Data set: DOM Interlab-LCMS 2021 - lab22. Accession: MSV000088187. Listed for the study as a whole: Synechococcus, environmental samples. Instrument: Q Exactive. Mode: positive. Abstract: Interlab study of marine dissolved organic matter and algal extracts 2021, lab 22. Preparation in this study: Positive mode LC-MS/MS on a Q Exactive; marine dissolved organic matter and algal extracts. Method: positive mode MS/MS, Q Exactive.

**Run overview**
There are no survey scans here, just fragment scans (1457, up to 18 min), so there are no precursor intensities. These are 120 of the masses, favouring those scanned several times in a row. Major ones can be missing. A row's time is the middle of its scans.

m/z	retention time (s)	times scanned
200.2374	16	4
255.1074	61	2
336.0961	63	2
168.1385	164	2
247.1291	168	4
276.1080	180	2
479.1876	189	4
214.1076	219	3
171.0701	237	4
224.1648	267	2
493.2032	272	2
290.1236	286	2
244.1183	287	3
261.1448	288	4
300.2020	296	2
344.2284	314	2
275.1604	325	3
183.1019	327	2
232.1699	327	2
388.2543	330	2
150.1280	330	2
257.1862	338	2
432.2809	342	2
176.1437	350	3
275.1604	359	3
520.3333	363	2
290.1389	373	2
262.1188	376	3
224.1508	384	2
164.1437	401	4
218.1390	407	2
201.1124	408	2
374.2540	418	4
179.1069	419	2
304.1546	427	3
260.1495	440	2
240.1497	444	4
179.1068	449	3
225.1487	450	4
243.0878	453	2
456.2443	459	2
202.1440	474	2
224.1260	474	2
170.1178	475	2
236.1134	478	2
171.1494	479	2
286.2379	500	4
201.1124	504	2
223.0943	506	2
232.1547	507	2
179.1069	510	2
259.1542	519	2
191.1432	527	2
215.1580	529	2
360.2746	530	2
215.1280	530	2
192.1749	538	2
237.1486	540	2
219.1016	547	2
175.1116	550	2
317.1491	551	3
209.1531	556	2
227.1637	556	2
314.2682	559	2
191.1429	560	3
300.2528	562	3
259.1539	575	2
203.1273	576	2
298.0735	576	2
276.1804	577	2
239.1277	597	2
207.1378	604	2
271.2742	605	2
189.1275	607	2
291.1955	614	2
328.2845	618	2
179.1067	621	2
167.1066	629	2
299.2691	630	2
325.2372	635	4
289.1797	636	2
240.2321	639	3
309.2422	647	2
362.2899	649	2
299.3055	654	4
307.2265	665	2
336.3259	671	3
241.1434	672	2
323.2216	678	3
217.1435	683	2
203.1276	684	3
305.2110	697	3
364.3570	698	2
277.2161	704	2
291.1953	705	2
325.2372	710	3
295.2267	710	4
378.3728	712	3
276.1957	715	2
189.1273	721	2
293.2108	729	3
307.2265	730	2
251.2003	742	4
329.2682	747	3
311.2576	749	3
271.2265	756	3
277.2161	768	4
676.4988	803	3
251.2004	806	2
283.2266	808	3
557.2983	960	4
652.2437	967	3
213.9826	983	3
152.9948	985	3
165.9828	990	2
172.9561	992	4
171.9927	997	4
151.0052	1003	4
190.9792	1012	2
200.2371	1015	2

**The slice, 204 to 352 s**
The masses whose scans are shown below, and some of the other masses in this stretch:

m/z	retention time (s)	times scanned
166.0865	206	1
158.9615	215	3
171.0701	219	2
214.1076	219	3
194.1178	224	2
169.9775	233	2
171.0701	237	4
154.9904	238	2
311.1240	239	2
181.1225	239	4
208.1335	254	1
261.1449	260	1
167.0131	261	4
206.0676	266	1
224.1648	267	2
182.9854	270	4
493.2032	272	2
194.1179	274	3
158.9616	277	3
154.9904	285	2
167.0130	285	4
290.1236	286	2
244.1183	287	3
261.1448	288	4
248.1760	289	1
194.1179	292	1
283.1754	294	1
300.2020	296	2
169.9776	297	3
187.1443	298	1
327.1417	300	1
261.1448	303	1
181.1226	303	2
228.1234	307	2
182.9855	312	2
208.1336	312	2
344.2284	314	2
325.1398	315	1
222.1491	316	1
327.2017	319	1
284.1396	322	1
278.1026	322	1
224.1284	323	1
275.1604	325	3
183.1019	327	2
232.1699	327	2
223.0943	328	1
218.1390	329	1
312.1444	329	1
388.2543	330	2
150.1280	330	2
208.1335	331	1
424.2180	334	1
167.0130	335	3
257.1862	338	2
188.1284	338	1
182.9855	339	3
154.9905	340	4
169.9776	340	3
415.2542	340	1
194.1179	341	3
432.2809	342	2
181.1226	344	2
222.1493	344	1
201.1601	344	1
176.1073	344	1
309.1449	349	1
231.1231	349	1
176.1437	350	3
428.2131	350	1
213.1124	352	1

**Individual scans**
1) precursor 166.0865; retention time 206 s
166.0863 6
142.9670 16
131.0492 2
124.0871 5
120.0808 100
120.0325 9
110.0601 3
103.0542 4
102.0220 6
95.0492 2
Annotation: The ion is C9H12NO2+. Estimated probability 1.00. Likely class: Carboxylic acids and derivatives.
Peak assignments: m/z 103.0542 C8H7+ loss of CH5NO2; m/z 120.0808 C8H10N+ loss of CH2O2; m/z 166.0863 C9H12NO2+ precursor

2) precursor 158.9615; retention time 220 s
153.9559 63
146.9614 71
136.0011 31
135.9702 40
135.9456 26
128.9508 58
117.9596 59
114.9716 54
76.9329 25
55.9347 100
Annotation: Likely salt cluster ion. Estimated probability 0.80.

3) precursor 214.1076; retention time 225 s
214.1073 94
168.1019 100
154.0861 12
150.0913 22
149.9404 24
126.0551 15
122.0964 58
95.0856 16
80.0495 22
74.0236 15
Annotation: Neutral formula C10H15NO4 ([M+H]+); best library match kainic acid, SMILES C=C(C)C1CNC(C(=O)O)C1CC(=O)O. Class: Organic acids and derivatives / Carboxylic acids and derivatives.
Peak assignments: m/z 74.0236 C2H4NO2+; m/z 80.0495 C5H6N+; m/z 95.0856 C7H11+; m/z 122.0964 C8H12N+ loss of C2H4O4; m/z 126.0551 C6H8NO2+ loss of C4H8O2; m/z 150.0913 C9H12NO+ loss of CH2O2 + H2O; m/z 154.0861 C8H12NO2+ loss of C2H4O2; m/z 168.1019 C9H14NO2+ loss of CH2O2; m/z 214.1073 C10H16NO4+ precursor

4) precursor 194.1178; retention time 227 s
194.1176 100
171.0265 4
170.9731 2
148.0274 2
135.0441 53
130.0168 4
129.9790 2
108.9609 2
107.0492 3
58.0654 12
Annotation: C11H16NO2+; most likely C11H15NO2 as [M+H]+. No structure assigned. This scan alone may not settle the call. Estimated probability 0.82.
Ranked candidates for C11H15NO2 [M+H]+: 2-phenyl-2-(propylamino)acetic acid, CCCNC(C(=O)O)c1ccccc1, p=0.13; 2-phenyl-2-(trimethylazaniumyl)acetate, C[N+](C)(C)C(C(=O)[O-])c1ccccc1, p=0.06; other, p=0.81
Peak assignments: m/z 58.0654 C3H8N+; m/z 107.0492 C7H7O+ loss of C4H9NO; m/z 135.0441 C8H7O2+ loss of C3H9N; m/z 194.1176 C11H16NO2+ precursor

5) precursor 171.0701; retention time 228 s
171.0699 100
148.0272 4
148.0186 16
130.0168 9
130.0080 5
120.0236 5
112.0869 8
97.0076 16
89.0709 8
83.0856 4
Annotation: Low-mass fragments fit 112.0869 C5H10N3+, 83.0856 C6H11+. No formula scored well. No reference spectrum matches.

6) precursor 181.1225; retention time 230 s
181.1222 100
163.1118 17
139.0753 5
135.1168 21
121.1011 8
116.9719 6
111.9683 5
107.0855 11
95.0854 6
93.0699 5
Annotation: Tentatively Dihydroactinidiolide, CC1(C)CCCC2(C)OC(=O)C=C12 (C11H16O2, [M+H]+). Estimated probability 0.68. Likely class: Benzofurans.
Ranked candidates for C11H16O2 [M+H]+: Dihydroactinidiolide, CC1(C)CCCC2(C)OC(=O)C=C12, p=0.68; other, p=0.32
Peak assignments: m/z 93.0699 C7H9+ loss of C4H8O2; m/z 95.0854 C7H11+ loss of C4H6O2; m/z 107.0855 C8H11+ loss of C3H6O2; m/z 121.1011 C9H13+ loss of C2H4O2; m/z 135.1168 C10H15+ loss of CH2O2; m/z 139.0753 C8H11O2+ loss of C3H6; m/z 163.1118 C11H15O+ loss of H2O; m/z 181.1222 C11H17O2+ precursor

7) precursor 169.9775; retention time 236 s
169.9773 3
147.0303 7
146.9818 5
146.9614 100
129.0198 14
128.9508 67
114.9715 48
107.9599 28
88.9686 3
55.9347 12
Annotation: Likely inorganic or metal-containing ion. Estimated probability 0.80.

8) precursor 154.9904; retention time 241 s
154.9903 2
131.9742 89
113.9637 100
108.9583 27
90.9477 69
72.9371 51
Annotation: Likely inorganic or metal-containing ion. Estimated probability 0.80.

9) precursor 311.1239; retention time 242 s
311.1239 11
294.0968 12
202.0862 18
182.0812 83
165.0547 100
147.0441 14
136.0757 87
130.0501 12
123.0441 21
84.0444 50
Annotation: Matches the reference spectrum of Glutamyltyrosine. Formula C14H18N2O6, ion [M+H]+, structure NC(CCC(O)=NC(Cc1ccc(O)cc1)C(=O)O)C(=O)O. (Organic acids and derivatives > Carboxylic acids and derivatives).
Peak assignments: m/z 84.0444 C4H6NO+; m/z 123.0441 C7H7O2+; m/z 130.0501 C5H8NO3+; m/z 136.0757 C8H10NO+ tyrosine immonium; m/z 147.0441 C9H7O2+; m/z 165.0547 C9H9O3+; m/z 182.0812 C9H12NO3+; m/z 202.0862 C12H12NO2+; m/z 294.0968 C14H16NO6+ loss of NH3; m/z 311.1239 C14H19N2O6+ precursor

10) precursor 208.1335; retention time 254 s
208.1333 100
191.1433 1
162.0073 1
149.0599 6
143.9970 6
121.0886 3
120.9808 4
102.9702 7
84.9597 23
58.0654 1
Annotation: Best ion formula, uncertain: C12H18NO2+.

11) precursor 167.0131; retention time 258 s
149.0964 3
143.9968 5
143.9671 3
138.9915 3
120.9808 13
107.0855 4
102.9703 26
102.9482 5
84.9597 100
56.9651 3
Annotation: Likely inorganic or metal-containing ion. Estimated probability 0.80.

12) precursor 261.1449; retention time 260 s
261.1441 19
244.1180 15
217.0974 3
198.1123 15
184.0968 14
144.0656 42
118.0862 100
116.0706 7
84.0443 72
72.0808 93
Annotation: C11H21N2O5+; most likely C11H20N2O5 as [M+H]+. No structure assigned. Estimated probability 0.98. Likely class: Carboxylic acids and derivatives.
Ranked candidates for C11H20N2O5 [M+H]+: COC(=O)C(N)CCC(=O)NC(C(=O)O)C(C)C (in silico), p=0.12; other, p=0.88
Peak assignments: m/z 72.0808 C4H10N+; m/z 84.0443 C4H6NO+; m/z 116.0706 C5H10NO2+; m/z 118.0862 C5H12NO2+; m/z 144.0656 C6H10NO3+; m/z 184.0968 C9H14NO3+ loss of C2H7NO2; m/z 198.1123 C10H16NO3+ loss of CH5NO2; m/z 244.1180 C11H18NO5+ loss of NH3; m/z 261.1441 C11H21N2O5+ precursor

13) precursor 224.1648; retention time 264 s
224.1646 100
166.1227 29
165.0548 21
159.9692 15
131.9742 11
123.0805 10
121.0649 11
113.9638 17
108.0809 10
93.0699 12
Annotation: Best ion formula, uncertain: C13H22NO2+. The call may need more than this one scan. Estimated probability 0.81.
Peak assignments: m/z 93.0699 C7H9+; m/z 108.0809 C7H10N+; m/z 121.0649 C8H9O+; m/z 123.0805 C8H11O+; m/z 166.1227 C10H16NO+ loss of C3H6O; m/z 224.1646 C13H22NO2+ precursor

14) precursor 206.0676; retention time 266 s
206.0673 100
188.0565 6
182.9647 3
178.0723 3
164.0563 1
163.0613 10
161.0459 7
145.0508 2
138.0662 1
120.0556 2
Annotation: C8H8N5O2+; most likely C8H7N5O2 as [M+H]+. No structure assigned. Estimated probability 0.94. Likely class: Pteridines and derivatives.
Ranked candidates for C8H7N5O2 [M+H]+: 6-acetyl-2-amino-3H-pteridin-4-one, CC(=O)c1cnc2nc(N)[nH]c(=O)c2n1, p=0.28; 7-acetyl-2-amino-3H-pteridin-4-one, CC(=O)c1cnc2c(=O)[nH]c(N)nc2n1, p=0.11; fpreQ1, NC1=NC(=O)C2=C(CNC=O)C=NC2=N1, p=0.11; other, p=0.50
Peak assignments: m/z 120.0556 C6H6N3+ loss of C2H2N2O2; m/z 138.0662 C6H8N3O+ loss of C2N2O; m/z 145.0508 C7H5N4+ loss of CH3NO2; m/z 161.0459 C7H5N4O+ loss of CH3NO; m/z 163.0613 C7H7N4O+ loss of HNCO; m/z 164.0563 C6H6N5O+ loss of C2H2O; m/z 178.0723 C7H8N5O+ loss of CO; m/z 188.0565 C8H6N5O+ loss of H2O; m/z 206.0673 C8H8N5O2+ precursor

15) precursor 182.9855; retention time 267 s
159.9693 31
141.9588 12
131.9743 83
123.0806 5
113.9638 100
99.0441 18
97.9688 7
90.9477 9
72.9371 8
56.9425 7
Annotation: Likely inorganic or metal-containing ion. Estimated probability 0.80.

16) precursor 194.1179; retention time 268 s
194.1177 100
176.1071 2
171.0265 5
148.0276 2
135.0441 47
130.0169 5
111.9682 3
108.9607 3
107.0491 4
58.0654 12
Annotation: C11H16NO2+; most likely C11H15NO2 as [M+H]+. No structure assigned. This scan alone may not settle the call. Estimated probability 0.70.
Peak assignments: m/z 58.0654 C3H8N+; m/z 107.0491 C7H7O+ loss of C4H9NO; m/z 135.0441 C8H7O2+ loss of C3H9N; m/z 176.1071 C11H14NO+ loss of H2O; m/z 194.1177 C11H16NO2+ precursor

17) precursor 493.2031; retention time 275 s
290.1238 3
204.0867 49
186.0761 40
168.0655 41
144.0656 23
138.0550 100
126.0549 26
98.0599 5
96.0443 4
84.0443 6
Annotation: C20H33N2O12+; most likely C20H32N2O12 as [M+H]+. No structure assigned. Estimated probability 0.93. Likely class: Organooxygen compounds.
Peak assignments: m/z 84.0443 C4H6NO+; m/z 96.0443 C5H6NO+; m/z 98.0599 C5H8NO+; m/z 126.0549 C6H8NO2+; m/z 138.0550 C7H8NO2+; m/z 144.0656 C6H10NO3+; m/z 168.0655 C8H10NO3+; m/z 186.0761 C8H12NO4+; m/z 204.0867 C8H14NO5+

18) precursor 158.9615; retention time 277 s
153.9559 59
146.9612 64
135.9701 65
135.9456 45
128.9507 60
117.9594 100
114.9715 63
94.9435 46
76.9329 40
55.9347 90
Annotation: Likely salt cluster ion. Estimated probability 0.80.

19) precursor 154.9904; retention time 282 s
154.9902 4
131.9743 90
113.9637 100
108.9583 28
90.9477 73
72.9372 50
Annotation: Likely inorganic or metal-containing ion. Estimated probability 0.80.

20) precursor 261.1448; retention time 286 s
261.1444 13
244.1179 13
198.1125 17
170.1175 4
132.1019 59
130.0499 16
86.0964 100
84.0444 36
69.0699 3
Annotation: C11H20N2O5, seen as [M+H]+. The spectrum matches gamma-Glutamylleucine, CC(C)CC(NC(=O)CCC(N)C(=O)O)C(=O)O (MSI level 2). Isomers are not excluded. Belongs to Organic acids and derivatives / Carboxylic acids and derivatives.
Peak assignments: m/z 84.0444 C4H6NO+; m/z 86.0964 C5H12N+; m/z 130.0499 C5H8NO3+; m/z 132.1019 C6H14NO2+; m/z 170.1175 C9H16NO2+ loss of C2H5NO3; m/z 198.1125 C10H16NO3+ loss of CH5NO2; m/z 244.1179 C11H18NO5+ loss of NH3; m/z 261.1444 C11H21N2O5+ precursor

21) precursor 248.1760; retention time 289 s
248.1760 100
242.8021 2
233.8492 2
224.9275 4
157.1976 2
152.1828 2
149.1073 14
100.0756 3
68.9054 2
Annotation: Best ion formula, uncertain: C14H22N3O+. Estimated probability 0.51.
Peak assignments: m/z 100.0756 C5H10NO+; m/z 149.1073 C9H13N2+ loss of C5H9NO; m/z 248.1760 C14H22N3O+ precursor

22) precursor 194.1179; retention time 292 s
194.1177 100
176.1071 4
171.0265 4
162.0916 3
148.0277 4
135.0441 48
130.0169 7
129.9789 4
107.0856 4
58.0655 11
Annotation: C11H16NO2+; most likely C11H16NO2 as [M]+. No structure assigned. Estimated probability 0.84.
Ranked candidates for C11H16NO2 [M]+: (4-carboxyphenyl)methyl-trimethylazanium, C[N+](C)(C)Cc1ccc(C(=O)O)cc1, p=0.52; (3-carboxyphenyl)methyl-trimethylazanium, C[N+](C)(C)Cc1cccc(C(=O)O)c1, p=0.06; other, p=0.42
Peak assignments: m/z 58.0655 C3H8N+; m/z 107.0856 C8H11+ loss of C3H5NO2; m/z 135.0441 C8H7O2+ loss of C3H9N; m/z 162.0916 C10H12NO+ loss of CH4O; m/z 176.1071 C11H14NO+ loss of H2O; m/z 194.1177 C11H16NO2+ precursor

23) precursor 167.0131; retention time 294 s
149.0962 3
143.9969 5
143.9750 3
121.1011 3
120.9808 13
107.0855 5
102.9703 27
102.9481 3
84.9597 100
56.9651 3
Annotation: Likely inorganic or metal-containing ion. Estimated probability 0.80.

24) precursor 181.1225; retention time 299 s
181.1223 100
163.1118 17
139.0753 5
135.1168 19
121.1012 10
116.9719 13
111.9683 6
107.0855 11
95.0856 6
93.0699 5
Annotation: Tentatively Dihydroactinidiolide, CC1(C)CCCC2(C)OC(=O)C=C12 (C11H16O2, [M+H]+). Estimated probability 0.67. Likely class: Benzofurans.
Ranked candidates for C11H16O2 [M+H]+: Dihydroactinidiolide, CC1(C)CCCC2(C)OC(=O)C=C12, p=0.67; other, p=0.33
Peak assignments: m/z 93.0699 C7H9+ loss of C4H8O2; m/z 95.0856 C7H11+ loss of C4H6O2; m/z 107.0855 C8H11+ loss of C3H6O2; m/z 121.1012 C9H13+ loss of C2H4O2; m/z 135.1168 C10H15+ loss of CH2O2; m/z 139.0753 C8H11O2+ loss of C3H6; m/z 163.1118 C11H15O+ loss of H2O; m/z 181.1223 C11H17O2+ precursor

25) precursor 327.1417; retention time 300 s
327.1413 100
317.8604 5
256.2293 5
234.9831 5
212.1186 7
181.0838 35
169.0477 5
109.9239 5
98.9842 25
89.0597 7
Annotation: Best ion formula, uncertain: C14H24NaO7+. Estimated probability 0.70.
Peak assignments: m/z 89.0597 C4H9O2+; m/z 169.0477 C6H10NaO4+; m/z 181.0838 C8H14NaO3+; m/z 327.1413 C14H24NaO7+ precursor

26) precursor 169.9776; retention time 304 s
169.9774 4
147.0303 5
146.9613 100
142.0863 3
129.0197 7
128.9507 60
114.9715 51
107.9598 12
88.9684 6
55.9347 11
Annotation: Likely inorganic or metal-containing ion. Estimated probability 0.80.

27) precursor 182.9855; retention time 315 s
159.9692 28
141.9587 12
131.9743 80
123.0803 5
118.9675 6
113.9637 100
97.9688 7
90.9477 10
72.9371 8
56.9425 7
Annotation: Likely inorganic or metal-containing ion. Estimated probability 0.80.

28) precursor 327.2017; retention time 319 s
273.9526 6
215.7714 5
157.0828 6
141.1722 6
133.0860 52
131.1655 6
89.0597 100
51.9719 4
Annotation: Tentatively heptaethylene glycol, OCCOCCOCCOCCOCCOCCOCCO (C14H30O8, [M+H]+). Estimated probability 0.66. Likely class: Organooxygen compounds.
Ranked candidates for C14H30O8 [M+H]+: heptaethylene glycol, OCCOCCOCCOCCOCCOCCOCCO, p=0.66; other, p=0.34
Peak assignments: m/z 89.0597 C4H9O2+; m/z 133.0860 C6H13O3+

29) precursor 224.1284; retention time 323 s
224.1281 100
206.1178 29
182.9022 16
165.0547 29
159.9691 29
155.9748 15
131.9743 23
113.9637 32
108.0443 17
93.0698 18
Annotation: The ion is C12H18NO3+. Estimated probability 1.00.
Peak assignments: m/z 93.0698 C7H9+; m/z 108.0443 C6H6NO+; m/z 165.0547 C9H9O3+ loss of C3H9N; m/z 206.1178 C12H16NO2+ loss of H2O; m/z 224.1281 C12H18NO3+ precursor

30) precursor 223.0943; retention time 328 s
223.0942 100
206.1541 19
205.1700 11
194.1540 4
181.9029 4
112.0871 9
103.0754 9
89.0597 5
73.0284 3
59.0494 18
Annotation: The ion is C10H16NaO4+. Another ion of the same compound would help confirm this.

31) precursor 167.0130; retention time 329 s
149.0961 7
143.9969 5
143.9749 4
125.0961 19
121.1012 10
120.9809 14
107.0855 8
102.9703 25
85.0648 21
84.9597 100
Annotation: Probably not a sample metabolite as such: calcium adduct ion, CaC5H7N2O2+. Estimated probability 0.54.

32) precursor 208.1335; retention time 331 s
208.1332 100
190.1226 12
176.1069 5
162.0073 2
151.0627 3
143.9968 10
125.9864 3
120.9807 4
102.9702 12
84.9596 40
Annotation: The ion is C12H18NO2+. This scan alone may not settle the call.

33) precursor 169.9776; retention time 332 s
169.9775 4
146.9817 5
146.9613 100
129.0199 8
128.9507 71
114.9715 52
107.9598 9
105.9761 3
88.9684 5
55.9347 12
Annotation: Likely inorganic or metal-containing ion. Estimated probability 0.80.

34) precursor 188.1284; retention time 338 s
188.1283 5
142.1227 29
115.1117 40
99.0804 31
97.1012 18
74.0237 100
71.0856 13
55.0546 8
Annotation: Tentatively 2-amino-4-oxononanoic acid, CCCCCC(=O)CC(N)C(=O)O (C9H17NO3, [M+H]+). Estimated probability 0.69. Likely class: Carboxylic acids and derivatives.
Ranked candidates for C9H17NO3 [M+H]+: 2-amino-4-oxononanoic acid, CCCCCC(=O)CC(N)C(=O)O, p=0.69; other, p=0.31
Peak assignments: m/z 55.0546 C4H7+; m/z 71.0856 C5H11+; m/z 74.0237 C2H4NO2+; m/z 97.1012 C7H13+ loss of C2H5NO3; m/z 99.0804 C6H11O+ loss of C3H7NO2; m/z 115.1117 C7H15O+ loss of C2H3NO2; m/z 142.1227 C8H16NO+ loss of CH2O2; m/z 188.1283 C9H18NO3+ precursor

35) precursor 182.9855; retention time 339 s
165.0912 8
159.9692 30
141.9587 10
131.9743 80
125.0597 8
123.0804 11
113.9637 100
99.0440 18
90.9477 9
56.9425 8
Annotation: Probably not a sample metabolite as such: iron adduct ion, FeC5H7N2O2+. This scan alone may not settle the call. Estimated probability 0.92.

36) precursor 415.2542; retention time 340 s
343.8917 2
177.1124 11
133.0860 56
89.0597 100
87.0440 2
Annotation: Nonaethylene glycol, OCCOCCOCCOCCOCCOCCOCCOCCOCCO; C18H38O10, [M+H]+. No standard was run. Estimated probability 0.92. Likely class: Organooxygen compounds.
Ranked candidates for C18H38O10 [M+H]+: Nonaethylene glycol, OCCOCCOCCOCCOCCOCCOCCOCCOCCO, p=0.92; other, p=0.08
Peak assignments: m/z 89.0597 C4H9O2+; m/z 133.0860 C6H13O3+; m/z 177.1124 C8H17O4+

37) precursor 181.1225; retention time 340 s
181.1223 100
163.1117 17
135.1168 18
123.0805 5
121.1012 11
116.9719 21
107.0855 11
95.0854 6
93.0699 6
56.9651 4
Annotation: The ion is C11H17O2+. Estimated probability 1.00.
Peak assignments: m/z 93.0699 C7H9+ loss of C4H8O2; m/z 95.0854 C7H11+ loss of C4H6O2; m/z 107.0855 C8H11+ loss of C3H6O2; m/z 121.1012 C9H13+ loss of C2H4O2; m/z 123.0805 C8H11O+ loss of C3H6O; m/z 135.1168 C10H15+ loss of CH2O2; m/z 163.1117 C11H15O+ loss of H2O; m/z 181.1223 C11H17O2+ precursor

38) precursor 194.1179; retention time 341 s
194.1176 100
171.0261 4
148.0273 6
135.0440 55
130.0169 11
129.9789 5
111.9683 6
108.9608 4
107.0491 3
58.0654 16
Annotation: Best ion formula, uncertain: C11H16NO2+. The call may need more than this one scan. Estimated probability 0.84.
Ranked candidates for C11H16NO2 [M]+: (4-carboxyphenyl)methyl-trimethylazanium, C[N+](C)(C)Cc1ccc(C(=O)O)cc1, p=0.41; (3-carboxyphenyl)methyl-trimethylazanium, C[N+](C)(C)Cc1cccc(C(=O)O)c1, p=0.04; other, p=0.55
Peak assignments: m/z 58.0654 C3H8N+; m/z 107.0491 C7H7O+ loss of C4H9NO; m/z 135.0440 C8H7O2+ loss of C3H9N; m/z 194.1176 C11H16NO2+ precursor

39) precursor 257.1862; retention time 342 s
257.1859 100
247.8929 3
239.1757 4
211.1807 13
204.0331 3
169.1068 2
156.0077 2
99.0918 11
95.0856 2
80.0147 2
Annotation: Losses from the precursor: H2O to 239.1757, CH2O2 to 211.1807. Candidate ion formulas, none certain: C13H25N2O3+, score 0.87. If right, neutral C13H24N2O3, [M+H]+. If C13H25N2O3+: assigned product ions: 239.1757 C13H23N2O2+, 211.1807 C12H23N2O+, 99.0918 C5H11N2+, 95.0856 C7H11+. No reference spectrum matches.

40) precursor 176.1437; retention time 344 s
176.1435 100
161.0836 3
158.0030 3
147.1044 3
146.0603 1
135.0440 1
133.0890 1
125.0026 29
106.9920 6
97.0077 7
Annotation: The ion is C12H18N+. May be an in-source fragment.

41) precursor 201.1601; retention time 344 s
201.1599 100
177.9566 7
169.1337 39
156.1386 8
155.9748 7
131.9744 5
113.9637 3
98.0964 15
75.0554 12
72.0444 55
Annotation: C10H21N2O2+; most likely C10H20N2O2 as [M+H]+. No structure assigned. Estimated probability 0.86.
Peak assignments: m/z 72.0444 C3H6NO+; m/z 75.0554 C2H7N2O+; m/z 98.0964 C6H12N+; m/z 156.1386 C9H18NO+ loss of CH3NO; m/z 169.1337 C9H17N2O+ loss of CH4O; m/z 201.1599 C10H21N2O2+ precursor

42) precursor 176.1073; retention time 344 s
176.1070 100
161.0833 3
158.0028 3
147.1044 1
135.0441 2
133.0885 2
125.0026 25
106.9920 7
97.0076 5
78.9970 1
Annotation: Best ion formula, uncertain: C11H14NO+. Another ion of the same compound would help confirm this.

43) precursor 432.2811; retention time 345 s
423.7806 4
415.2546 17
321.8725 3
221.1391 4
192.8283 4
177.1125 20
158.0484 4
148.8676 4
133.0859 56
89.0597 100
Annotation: Comes out with scan 36, and the two masses fit one molecule, C18H38O10, as [M+H]+ there and [M+NH4]+ here. Likely Nonaethylene glycol, OCCOCCOCCOCCOCCOCCOCCOCCOCCO (C18H38O10, [M+NH4]+). Estimated probability 0.86. Likely class: Organooxygen compounds.
Ranked candidates for C18H38O10 [M+NH4]+: Nonaethylene glycol, OCCOCCOCCOCCOCCOCCOCCOCCOCCO, p=0.86; other, p=0.14
Peak assignments: m/z 89.0597 C4H9O2+; m/z 133.0859 C6H13O3+; m/z 177.1125 C8H17O4+; m/z 415.2546 C18H39O10+ loss of NH3

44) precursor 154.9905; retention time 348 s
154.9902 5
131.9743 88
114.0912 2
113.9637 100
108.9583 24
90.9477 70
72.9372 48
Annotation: Likely inorganic or metal-containing ion. Estimated probability 0.80.

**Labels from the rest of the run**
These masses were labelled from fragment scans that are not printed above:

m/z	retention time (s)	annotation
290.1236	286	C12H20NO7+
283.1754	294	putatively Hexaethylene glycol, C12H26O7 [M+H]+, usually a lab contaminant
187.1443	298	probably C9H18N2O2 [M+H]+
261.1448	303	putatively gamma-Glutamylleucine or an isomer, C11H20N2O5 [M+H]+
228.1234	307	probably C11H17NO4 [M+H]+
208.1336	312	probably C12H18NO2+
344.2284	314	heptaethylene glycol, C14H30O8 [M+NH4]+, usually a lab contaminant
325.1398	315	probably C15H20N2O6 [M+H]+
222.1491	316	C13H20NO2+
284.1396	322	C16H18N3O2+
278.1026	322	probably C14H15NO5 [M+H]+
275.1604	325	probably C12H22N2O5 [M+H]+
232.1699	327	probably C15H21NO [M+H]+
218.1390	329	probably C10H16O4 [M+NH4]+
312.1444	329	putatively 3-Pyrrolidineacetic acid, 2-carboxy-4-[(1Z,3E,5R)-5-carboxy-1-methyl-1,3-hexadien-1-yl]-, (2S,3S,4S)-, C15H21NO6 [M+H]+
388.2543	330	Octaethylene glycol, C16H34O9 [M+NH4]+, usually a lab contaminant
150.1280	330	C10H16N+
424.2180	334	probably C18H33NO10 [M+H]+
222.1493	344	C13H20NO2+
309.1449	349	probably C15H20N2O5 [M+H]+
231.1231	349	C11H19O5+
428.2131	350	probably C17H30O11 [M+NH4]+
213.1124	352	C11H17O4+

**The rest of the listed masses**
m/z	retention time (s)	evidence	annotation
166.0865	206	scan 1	C9H12NO2+
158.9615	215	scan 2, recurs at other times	probably a salt cluster ion (perhaps background, or a peak's tail)
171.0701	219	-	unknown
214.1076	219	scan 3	putatively kainic acid, C10H15NO4 [M+H]+
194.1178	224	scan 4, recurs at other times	probably C11H15NO2 [M+H]+ (perhaps background, or a peak's tail)
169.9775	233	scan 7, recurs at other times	probably an inorganic or metal-containing ion (perhaps background, or a peak's tail)
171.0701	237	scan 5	unknown
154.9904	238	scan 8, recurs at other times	probably an inorganic or metal-containing ion (perhaps background, or a peak's tail)
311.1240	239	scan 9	putatively Glutamyltyrosine, C14H18N2O6 [M+H]+
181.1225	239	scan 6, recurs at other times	tentatively Dihydroactinidiolide, C11H16O2 [M+H]+ (perhaps background, or a peak's tail)
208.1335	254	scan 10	tentatively C12H18NO2+
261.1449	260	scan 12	probably C11H20N2O5 [M+H]+
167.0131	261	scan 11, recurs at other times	probably an inorganic or metal-containing ion (perhaps background, or a peak's tail)
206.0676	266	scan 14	probably C8H7N5O2 [M+H]+
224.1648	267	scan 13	tentatively C13H22NO2+
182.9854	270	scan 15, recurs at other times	probably an inorganic or metal-containing ion (perhaps background, or a peak's tail)
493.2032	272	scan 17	probably C20H32N2O12 [M+H]+
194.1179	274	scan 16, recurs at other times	probably C11H15NO2 [M+H]+ (perhaps background, or a peak's tail)
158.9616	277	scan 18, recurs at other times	probably a salt cluster ion (perhaps background, or a peak's tail)
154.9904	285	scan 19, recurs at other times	probably an inorganic or metal-containing ion (perhaps background, or a peak's tail)
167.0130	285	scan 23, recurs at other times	probably an inorganic or metal-containing ion (perhaps background, or a peak's tail)
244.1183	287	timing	probably [M+H-NH3]+ of the molecule that gives 261.1448 (putatively gamma-Glutamylleucine or an isomer)
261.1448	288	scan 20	putatively gamma-Glutamylleucine or an isomer, C11H20N2O5 [M+H]+
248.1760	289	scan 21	tentatively C14H22N3O+
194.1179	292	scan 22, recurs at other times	probably C11H16NO2 [M]+ (perhaps background, or a peak's tail)
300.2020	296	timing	probably [M+NH4]+ of the molecule that gives 283.1754 (putatively Hexaethylene glycol), usually a lab contaminant
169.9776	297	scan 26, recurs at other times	probably an inorganic or metal-containing ion (perhaps background, or a peak's tail)
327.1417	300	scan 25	tentatively C14H24NaO7+
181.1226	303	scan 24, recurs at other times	tentatively Dihydroactinidiolide, C11H16O2 [M+H]+ (perhaps background, or a peak's tail)
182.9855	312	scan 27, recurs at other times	probably an inorganic or metal-containing ion (perhaps background, or a peak's tail)
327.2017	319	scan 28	tentatively heptaethylene glycol, C14H30O8 [M+H]+, usually a lab contaminant
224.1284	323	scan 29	C12H18NO3+
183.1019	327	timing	probably [M+H-H2O]+ of the molecule that gives 218.1390 (C10H16O4)
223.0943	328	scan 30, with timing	probably [M+Na]+ of the molecule that gives 218.1390 (C10H16O4)
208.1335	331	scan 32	probably C12H18NO2+
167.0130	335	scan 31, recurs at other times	probably a calcium adduct ion (perhaps background, or a peak's tail)
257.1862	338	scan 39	unknown
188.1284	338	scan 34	tentatively 2-amino-4-oxononanoic acid, C9H17NO3 [M+H]+
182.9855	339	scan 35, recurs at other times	probably an iron adduct ion (perhaps background, or a peak's tail)
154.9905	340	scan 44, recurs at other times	probably an inorganic or metal-containing ion (perhaps background, or a peak's tail)
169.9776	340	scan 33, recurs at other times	probably an inorganic or metal-containing ion (perhaps background, or a peak's tail)
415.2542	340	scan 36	Nonaethylene glycol, C18H38O10 [M+H]+, usually a lab contaminant
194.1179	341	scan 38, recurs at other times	tentatively C11H16NO2+ (perhaps background, or a peak's tail)
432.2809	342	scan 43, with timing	probably [M+NH4]+ of the molecule that gives 415.2542 (Nonaethylene glycol), usually a lab contaminant
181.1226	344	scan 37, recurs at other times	C11H17O2+ (perhaps background, or a peak's tail)
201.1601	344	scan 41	probably C10H20N2O2 [M+H]+
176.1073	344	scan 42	tentatively C11H14NO+
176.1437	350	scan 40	probably C12H18N+

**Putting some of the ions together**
- At 288 s, 2 masses probably come from one molecule, putatively gamma-Glutamylleucine or an isomer (C11H20N2O5): 261.1448 [M+H]+ and 244.1183 [M+H-NH3]+.
- At 294 s, 2 masses probably come from one molecule, putatively Hexaethylene glycol (C12H26O7), usually a lab contaminant: 283.1754 [M+H]+ and 300.2020 [M+NH4]+.
- At 329 s, 3 masses probably come from one molecule, C10H16O4: 218.1390 [M+NH4]+, 223.0943 [M+Na]+ and 183.1019 [M+H-H2O]+.
- At 340 s, 2 masses probably come from one molecule, Nonaethylene glycol (C18H38O10), usually a lab contaminant: 415.2542 [M+H]+ and 432.2809 [M+NH4]+.